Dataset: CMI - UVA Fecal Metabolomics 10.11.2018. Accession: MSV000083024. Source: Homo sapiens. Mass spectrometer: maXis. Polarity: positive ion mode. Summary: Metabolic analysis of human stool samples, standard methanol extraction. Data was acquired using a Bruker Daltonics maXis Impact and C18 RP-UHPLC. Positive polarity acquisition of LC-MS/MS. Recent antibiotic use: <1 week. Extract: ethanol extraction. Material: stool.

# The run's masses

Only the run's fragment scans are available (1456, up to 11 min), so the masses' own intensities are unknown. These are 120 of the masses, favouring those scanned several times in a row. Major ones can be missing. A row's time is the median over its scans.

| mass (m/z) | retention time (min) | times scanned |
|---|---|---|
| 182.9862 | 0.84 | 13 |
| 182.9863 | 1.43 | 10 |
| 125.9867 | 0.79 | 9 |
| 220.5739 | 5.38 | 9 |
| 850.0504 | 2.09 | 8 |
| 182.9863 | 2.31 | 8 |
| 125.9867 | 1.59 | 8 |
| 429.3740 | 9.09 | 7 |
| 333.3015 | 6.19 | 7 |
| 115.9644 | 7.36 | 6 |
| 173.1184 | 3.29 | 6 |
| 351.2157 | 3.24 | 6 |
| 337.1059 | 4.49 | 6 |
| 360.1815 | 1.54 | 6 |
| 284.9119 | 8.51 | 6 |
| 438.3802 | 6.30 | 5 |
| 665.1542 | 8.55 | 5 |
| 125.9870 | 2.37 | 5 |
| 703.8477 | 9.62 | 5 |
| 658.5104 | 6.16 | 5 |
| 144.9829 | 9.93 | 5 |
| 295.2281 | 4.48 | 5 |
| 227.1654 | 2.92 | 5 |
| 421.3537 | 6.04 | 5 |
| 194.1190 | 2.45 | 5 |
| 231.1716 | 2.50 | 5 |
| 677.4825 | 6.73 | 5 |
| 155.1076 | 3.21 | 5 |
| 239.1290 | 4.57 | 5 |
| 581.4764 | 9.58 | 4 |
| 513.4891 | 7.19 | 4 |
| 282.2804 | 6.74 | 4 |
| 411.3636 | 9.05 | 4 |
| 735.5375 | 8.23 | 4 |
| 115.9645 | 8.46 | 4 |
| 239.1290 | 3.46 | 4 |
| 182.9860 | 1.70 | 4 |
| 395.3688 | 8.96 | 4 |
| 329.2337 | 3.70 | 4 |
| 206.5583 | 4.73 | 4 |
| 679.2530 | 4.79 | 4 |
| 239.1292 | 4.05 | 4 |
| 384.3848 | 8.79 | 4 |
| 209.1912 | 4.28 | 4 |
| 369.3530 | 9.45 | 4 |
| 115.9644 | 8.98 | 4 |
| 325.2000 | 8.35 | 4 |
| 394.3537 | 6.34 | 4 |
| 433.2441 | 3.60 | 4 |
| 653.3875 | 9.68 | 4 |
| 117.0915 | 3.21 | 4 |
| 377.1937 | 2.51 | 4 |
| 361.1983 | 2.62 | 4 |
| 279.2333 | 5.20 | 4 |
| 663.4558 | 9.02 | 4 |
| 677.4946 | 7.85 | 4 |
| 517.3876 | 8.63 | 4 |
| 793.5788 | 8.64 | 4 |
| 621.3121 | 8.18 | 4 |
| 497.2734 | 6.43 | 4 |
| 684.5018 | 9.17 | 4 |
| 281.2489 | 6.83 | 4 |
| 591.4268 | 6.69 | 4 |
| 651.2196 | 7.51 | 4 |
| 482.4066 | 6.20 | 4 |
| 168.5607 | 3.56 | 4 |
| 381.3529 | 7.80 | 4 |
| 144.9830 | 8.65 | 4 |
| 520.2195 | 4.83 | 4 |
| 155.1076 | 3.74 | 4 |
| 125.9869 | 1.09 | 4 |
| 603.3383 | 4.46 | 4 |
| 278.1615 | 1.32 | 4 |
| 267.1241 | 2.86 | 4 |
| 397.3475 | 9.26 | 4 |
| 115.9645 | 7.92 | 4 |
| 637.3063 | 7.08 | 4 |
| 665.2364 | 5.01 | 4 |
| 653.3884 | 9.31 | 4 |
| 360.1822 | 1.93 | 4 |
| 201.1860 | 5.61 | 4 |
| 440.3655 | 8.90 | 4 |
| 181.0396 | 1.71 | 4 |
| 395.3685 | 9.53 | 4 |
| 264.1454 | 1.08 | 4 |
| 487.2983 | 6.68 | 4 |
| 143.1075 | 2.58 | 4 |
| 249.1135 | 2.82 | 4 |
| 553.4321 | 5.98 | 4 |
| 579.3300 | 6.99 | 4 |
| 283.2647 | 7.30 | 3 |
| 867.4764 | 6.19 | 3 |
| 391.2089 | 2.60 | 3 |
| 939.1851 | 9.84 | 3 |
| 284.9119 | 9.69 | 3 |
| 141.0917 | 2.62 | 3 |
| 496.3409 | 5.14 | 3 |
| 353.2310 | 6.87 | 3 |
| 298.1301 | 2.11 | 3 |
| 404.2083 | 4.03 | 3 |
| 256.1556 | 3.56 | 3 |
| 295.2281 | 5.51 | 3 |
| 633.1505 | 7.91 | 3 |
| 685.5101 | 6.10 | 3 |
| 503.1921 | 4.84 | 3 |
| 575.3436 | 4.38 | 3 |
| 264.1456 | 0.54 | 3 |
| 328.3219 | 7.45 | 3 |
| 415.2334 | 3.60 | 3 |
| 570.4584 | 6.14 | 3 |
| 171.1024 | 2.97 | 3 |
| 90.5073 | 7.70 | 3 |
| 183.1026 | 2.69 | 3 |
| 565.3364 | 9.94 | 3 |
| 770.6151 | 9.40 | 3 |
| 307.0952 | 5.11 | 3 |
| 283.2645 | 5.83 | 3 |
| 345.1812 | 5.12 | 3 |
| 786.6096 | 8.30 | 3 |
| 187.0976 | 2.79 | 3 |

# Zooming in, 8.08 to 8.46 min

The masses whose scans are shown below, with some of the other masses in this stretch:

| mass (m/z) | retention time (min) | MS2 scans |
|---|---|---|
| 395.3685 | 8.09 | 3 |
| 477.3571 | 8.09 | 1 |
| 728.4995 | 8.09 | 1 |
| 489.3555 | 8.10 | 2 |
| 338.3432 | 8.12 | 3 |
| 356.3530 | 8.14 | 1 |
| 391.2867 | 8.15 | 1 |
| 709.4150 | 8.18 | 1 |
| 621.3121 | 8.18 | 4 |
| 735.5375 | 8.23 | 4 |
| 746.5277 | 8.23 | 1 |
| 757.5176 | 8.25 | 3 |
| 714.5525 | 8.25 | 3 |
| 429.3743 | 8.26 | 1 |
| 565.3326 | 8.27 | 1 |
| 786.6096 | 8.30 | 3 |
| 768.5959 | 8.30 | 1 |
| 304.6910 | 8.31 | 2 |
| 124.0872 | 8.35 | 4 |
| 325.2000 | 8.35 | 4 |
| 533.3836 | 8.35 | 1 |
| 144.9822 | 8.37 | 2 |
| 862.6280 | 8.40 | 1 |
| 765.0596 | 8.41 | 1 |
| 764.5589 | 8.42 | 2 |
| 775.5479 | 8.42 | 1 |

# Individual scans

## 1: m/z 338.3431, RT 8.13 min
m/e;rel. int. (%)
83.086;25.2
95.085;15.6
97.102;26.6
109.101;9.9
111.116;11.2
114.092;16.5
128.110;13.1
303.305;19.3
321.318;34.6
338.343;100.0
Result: Likely formula C22H43NO ([M+H]+, ion C22H44NO+). Class: Fatty Acyls.
Assigned peaks: 83.086: C6H11+; 95.085: C7H11+; 97.102: C7H13+; 109.101: C8H13+; 111.116: C8H15+; 114.092: C6H12NO+; 303.305: C22H39+; 321.318: C22H41O+; 338.343: C22H44NO+ precursor

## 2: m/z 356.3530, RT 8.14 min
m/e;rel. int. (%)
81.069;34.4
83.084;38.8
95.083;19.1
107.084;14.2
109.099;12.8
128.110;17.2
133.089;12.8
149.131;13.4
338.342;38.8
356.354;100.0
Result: Composition C22H46NO2+; not identified further.

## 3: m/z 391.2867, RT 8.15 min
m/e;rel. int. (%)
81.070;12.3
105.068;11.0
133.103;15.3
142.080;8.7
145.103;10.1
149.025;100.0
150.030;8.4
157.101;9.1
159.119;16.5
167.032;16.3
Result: Likely formula C24H38O4 ([M+H]+, ion C24H39O4+).
Candidates for C24H38O4 [M+H]+, with the chance of each: CCCCCCC(C)OC(=O)c1ccccc1C(=O)OC(C)CCCCCC 0.13; CCCOC(=O)OC1CCC2C3CCC4CC(OC)C=CC4(C)C3CCC12C 0.04; CCCCOC(=O)OC1CCC2C3CCC4CC(O)C=CC4(C)C3CCC12C 0.04; other 0.79
Assigned peaks: 81.070: C6H9+; 149.025: C8H5O3+; 157.101: C12H13+

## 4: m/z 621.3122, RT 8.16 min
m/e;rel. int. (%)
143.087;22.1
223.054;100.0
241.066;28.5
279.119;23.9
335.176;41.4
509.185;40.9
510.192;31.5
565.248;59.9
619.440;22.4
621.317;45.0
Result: Likely formula C33H50O7P2 ([M+H]+, ion C33H51O7P2+). This scan alone may not settle the call.
Assigned peaks: 143.087: C11H11+; 279.119: C22H15+; 509.185: C25H35O7P2+; 510.192: C25H36O7P2+•; 565.248: C29H43O7P2+; 621.317: C33H51O7P2+ precursor

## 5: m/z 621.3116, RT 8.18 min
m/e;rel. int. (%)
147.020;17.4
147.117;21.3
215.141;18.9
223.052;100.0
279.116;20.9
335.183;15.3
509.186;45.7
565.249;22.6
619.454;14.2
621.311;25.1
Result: Likely formula C33H50O7P2 ([M+H]+, ion C33H51O7P2+).
Candidates for C33H50O7P2 [M+H]+, with the chance of each: CC(C)(C)c1ccc(OP2OCC3(CO2)COP(=O)(Oc2ccc(C(C)(C)C)cc2C(C)(C)C)OC3)c(C(C)(C)C)c1 0.10; other 0.90
Assigned peaks: 147.020: C5H8O3P+; 147.117: C11H15+; 223.052: C11H12O3P+; 509.186: C25H35O7P2+; 565.249: C29H43O7P2+; 621.311: C33H51O7P2+ precursor

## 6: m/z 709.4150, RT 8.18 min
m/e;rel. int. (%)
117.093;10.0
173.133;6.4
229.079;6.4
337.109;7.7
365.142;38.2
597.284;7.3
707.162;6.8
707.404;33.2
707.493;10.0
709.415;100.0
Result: Fragments with one fitting formula: 173.133 C13H17+. No formula scored well. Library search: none.

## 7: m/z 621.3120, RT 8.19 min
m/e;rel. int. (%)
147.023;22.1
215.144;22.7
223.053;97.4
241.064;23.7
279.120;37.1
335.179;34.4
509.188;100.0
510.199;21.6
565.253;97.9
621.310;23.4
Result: Likely formula C33H50O7P2 ([M+H]+, ion C33H51O7P2+). This scan alone may not settle the call.
Assigned peaks: 215.144: C15H19O+; 509.188: C25H35O7P2+; 621.310: C33H51O7P2+ precursor

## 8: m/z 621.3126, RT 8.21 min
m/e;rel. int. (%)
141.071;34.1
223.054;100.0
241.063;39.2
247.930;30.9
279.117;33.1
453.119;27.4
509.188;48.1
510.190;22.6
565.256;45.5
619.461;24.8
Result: Likely formula C33H50O7P2 ([M+H]+, ion C33H51O7P2+). This scan alone may not settle the call.
Assigned peaks: 141.071: C11H9+; 241.063: C11H14O4P+; 279.117: C22H15+; 509.188: C25H35O7P2+

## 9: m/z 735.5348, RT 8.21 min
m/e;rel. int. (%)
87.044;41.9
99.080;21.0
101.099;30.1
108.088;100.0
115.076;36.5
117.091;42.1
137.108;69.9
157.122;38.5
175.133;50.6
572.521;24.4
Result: Fragments with one fitting formula: 137.108 C8H13N2+, 115.076 C6H11O2+, 87.044 C4H7O2+. No formula scored well. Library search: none.

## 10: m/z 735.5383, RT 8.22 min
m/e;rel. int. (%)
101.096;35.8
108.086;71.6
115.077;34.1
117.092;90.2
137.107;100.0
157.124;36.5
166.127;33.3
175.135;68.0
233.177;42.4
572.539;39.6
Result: Fragments with one fitting formula: 157.124 C9H17O2+. No formula scored well. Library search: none.

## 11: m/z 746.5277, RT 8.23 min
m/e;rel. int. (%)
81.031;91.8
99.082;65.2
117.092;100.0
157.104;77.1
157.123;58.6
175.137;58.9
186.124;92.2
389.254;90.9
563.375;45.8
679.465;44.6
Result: Fragments with one fitting formula: 117.092 C6H13O2+, 99.082 C6H11O+. No formula scored well. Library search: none.

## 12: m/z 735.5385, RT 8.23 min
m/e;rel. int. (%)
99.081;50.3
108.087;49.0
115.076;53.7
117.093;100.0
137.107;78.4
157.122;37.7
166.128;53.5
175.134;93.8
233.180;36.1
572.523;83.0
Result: No formula scored well. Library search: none.

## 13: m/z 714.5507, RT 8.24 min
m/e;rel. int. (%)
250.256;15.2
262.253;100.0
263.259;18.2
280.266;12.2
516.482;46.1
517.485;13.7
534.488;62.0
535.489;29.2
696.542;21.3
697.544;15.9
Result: Tentatively the lipid HexCer 34:2;O3 (C40H75NO9, [M+H]+).
Assigned peaks: 262.253: C18H32N+; 280.266: C18H34NO+; 516.482: C34H62NO2+; 534.488: C34H64NO3+; 696.542: C40H74NO8+

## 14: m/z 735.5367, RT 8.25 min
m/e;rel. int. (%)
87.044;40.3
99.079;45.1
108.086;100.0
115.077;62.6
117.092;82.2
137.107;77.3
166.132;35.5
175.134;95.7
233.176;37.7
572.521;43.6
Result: Fragments with one fitting formula: 117.092 C6H13O2+, 115.077 C6H11O2+, 87.044 C4H7O2+. No formula scored well. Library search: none.

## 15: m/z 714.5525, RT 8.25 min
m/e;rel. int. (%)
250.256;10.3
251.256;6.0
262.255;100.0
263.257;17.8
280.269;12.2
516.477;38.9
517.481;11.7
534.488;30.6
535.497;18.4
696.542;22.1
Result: Tentatively the lipid HexCer 34:2;O3 (C40H75NO9, [M+H]+).
Assigned peaks: 262.255: C18H32N+; 516.477: C34H62NO2+; 534.488: C34H64NO3+; 696.542: C40H74NO8+

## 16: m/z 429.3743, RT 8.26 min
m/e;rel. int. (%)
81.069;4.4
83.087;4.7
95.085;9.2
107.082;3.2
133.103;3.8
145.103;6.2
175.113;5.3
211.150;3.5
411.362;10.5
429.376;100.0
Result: Likely formula C29H48O2 ([M+H]+, ion C29H49O2+). Class: Steroids and steroid derivatives.
Candidates for C29H48O2 [M+H]+, with the chance of each: Stigmastane-3,6-dione, CCC(CCC(C)C1CCC2C3CC(=O)C4CC(=O)CCC4(C)C3CCC12C)C(C)C 0.26; CCC(CCC(C)C1CCC2C3C(=O)C=C4CC(O)CCC4(C)C3CCC12C)C(C)C 0.20; CCC(CCC(C)C1CCC2C3CC(=O)C4(O)C=CCCC4(C)C3CCC12C)C(C)C 0.05; other 0.49
Assigned peaks: 81.069: C6H9+; 83.087: C6H11+; 95.085: C7H11+; 133.103: C10H13+; 175.113: C12H15O+; 211.150: C16H19+; 411.362: C29H47O+; 429.376: C29H49O2+ precursor

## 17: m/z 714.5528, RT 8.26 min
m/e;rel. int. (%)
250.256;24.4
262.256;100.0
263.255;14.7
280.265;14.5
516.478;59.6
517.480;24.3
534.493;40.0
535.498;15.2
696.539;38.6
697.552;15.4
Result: Composition C40H76NO9+; not identified further. Class: Sphingolipids.
Assigned peaks: 280.265: C18H34NO+; 516.478: C34H62NO2+; 534.493: C34H64NO3+; 696.539: C40H74NO8+; 697.552: C40H75NO8+•

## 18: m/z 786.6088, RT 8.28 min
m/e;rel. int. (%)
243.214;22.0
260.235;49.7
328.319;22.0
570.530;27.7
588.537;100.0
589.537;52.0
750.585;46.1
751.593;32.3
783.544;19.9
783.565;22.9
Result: Neutral losses: 2 H2O to 750.585. No formula scored well. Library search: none.

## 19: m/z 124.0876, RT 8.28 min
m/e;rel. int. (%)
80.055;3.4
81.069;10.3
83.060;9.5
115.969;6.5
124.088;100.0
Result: Tentative composition C6H10N3+. This scan alone may not settle the call.

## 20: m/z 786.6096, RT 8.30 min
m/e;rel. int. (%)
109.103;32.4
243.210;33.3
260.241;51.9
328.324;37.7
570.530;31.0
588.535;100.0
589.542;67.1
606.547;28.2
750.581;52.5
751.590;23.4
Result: Tentatively the lipid HexCer 38:2;O4 (C44H83NO10, [M+H]+).
Assigned peaks: 243.210: C18H27+; 328.324: C20H42NO2+; 588.535: C38H70NO3+; 589.542: C35H73O6+; 606.547: C38H72NO4+

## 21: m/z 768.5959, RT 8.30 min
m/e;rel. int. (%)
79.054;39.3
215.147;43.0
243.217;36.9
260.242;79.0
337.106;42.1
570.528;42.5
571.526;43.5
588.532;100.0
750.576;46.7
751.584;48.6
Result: Neutral losses: C6H12O6 to 588.532. Fragments with one fitting formula: 79.054 C6H7+. No formula scored well. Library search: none.

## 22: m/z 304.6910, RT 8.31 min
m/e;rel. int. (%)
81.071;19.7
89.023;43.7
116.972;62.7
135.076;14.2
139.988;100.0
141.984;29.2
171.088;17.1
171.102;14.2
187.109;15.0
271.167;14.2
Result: Fragments with one fitting formula: 89.023 C3H5O3+, 81.071 C6H9+. No formula scored well. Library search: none.

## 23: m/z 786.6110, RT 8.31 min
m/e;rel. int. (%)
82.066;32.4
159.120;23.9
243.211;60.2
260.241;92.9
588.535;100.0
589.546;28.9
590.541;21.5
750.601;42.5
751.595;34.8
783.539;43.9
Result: Fragments with one fitting formula: 82.066 C5H8N+. No formula scored well. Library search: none.

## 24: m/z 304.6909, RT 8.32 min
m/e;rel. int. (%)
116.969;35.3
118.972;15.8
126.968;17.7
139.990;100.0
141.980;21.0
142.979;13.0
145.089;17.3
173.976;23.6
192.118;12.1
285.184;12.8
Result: No formula scored well. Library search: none.

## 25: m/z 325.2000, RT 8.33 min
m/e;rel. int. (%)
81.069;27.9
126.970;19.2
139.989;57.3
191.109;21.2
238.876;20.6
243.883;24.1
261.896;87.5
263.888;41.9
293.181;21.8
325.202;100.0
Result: No formula scored well. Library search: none.

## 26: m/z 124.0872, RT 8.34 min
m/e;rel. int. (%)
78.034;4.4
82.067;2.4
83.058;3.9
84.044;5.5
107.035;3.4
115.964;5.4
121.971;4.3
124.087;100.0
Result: Tentative composition C6H10N3+.

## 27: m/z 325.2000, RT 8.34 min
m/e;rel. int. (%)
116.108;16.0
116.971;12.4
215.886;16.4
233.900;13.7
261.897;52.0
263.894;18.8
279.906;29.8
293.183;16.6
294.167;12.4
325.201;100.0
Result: Fragments with one fitting formula: 116.108 C6H14NO+. No formula scored well. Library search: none.

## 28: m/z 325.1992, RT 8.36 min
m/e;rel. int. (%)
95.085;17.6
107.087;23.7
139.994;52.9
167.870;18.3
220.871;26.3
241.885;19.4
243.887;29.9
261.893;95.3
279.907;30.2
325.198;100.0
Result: Fragments with one fitting formula: 107.087 C8H11+. No formula scored well. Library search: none.

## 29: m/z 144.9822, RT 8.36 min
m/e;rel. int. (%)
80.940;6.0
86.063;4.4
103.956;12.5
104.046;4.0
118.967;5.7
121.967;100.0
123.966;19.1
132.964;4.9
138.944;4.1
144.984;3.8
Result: Likely inorganic or metal-containing ion.

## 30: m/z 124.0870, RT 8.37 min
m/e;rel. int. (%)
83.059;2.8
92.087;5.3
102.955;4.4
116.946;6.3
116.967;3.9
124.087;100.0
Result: Tentative composition C6H10N3+. This scan alone may not settle the call.

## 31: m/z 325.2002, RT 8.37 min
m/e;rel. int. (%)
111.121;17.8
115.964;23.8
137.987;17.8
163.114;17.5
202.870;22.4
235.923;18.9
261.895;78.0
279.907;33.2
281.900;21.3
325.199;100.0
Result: No formula scored well. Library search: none.

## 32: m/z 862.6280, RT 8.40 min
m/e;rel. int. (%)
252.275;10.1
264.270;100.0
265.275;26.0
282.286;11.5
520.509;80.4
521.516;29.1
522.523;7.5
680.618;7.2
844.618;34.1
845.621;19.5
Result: [M+H]+ of C46H87NO13. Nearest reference: Hex2Cer 18:1;O2/16:0; the fit is partial. Double-bond positions are not determined. (dihexosylceramide).
Assigned peaks: 264.270: C18H34N+; 520.509: C34H66NO2+; 522.523: C34H68NO2+; 844.618: C46H86NO12+; 845.621: C46H87NO12+•

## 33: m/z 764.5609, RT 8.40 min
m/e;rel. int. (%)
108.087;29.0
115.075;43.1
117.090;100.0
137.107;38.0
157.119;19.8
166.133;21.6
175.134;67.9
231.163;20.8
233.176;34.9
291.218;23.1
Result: Tentative composition C44H79NO7P+. This scan alone may not settle the call.
Assigned peaks: 115.075: C6H11O2+; 117.090: C6H13O2+; 175.134: C9H19O3+; 231.163: C15H21NO+•; 233.176: C12H25O4+

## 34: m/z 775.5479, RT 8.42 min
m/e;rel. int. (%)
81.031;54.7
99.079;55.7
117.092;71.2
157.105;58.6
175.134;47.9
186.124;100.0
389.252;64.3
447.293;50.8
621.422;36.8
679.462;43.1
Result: No formula scored well. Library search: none.

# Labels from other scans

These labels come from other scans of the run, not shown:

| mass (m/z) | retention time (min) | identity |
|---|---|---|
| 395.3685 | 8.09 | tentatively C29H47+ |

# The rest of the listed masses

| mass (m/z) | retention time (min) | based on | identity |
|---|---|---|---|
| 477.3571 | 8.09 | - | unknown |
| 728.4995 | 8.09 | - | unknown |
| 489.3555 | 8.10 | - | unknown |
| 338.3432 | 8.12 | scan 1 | probably C22H43NO [M+H]+ |
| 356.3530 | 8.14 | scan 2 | probably C22H46NO2+ |
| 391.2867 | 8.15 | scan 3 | probably C24H38O4 [M+H]+ |
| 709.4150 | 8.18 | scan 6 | unknown |
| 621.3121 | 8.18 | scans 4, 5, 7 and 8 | probably C33H50O7P2 [M+H]+ |
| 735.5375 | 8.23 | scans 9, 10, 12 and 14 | unknown |
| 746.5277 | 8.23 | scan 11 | unknown |
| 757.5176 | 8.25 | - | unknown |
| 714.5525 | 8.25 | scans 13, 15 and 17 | tentatively HexCer 34:2;O3, C40H75NO9 [M+H]+ |
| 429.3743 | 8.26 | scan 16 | probably C29H48O2 [M+H]+ |
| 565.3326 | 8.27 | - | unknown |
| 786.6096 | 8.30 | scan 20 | tentatively HexCer 38:2;O4, C44H83NO10 [M+H]+ |
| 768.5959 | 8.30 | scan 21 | unknown |
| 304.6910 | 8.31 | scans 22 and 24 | unknown |
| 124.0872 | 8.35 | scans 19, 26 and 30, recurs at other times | tentatively C6H10N3+ (perhaps background, or a peak's tail) |
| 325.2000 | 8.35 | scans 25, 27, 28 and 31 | unknown |
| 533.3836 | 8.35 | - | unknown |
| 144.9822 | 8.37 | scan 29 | probably an inorganic or metal-containing ion |
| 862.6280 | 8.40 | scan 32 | tentatively Hex2Cer 18:1;O2/16:0 or an isomer, C46H87NO13 [M+H]+ |
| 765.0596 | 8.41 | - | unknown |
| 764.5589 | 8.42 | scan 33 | tentatively C44H79NO7P+ |
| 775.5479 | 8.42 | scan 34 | unknown |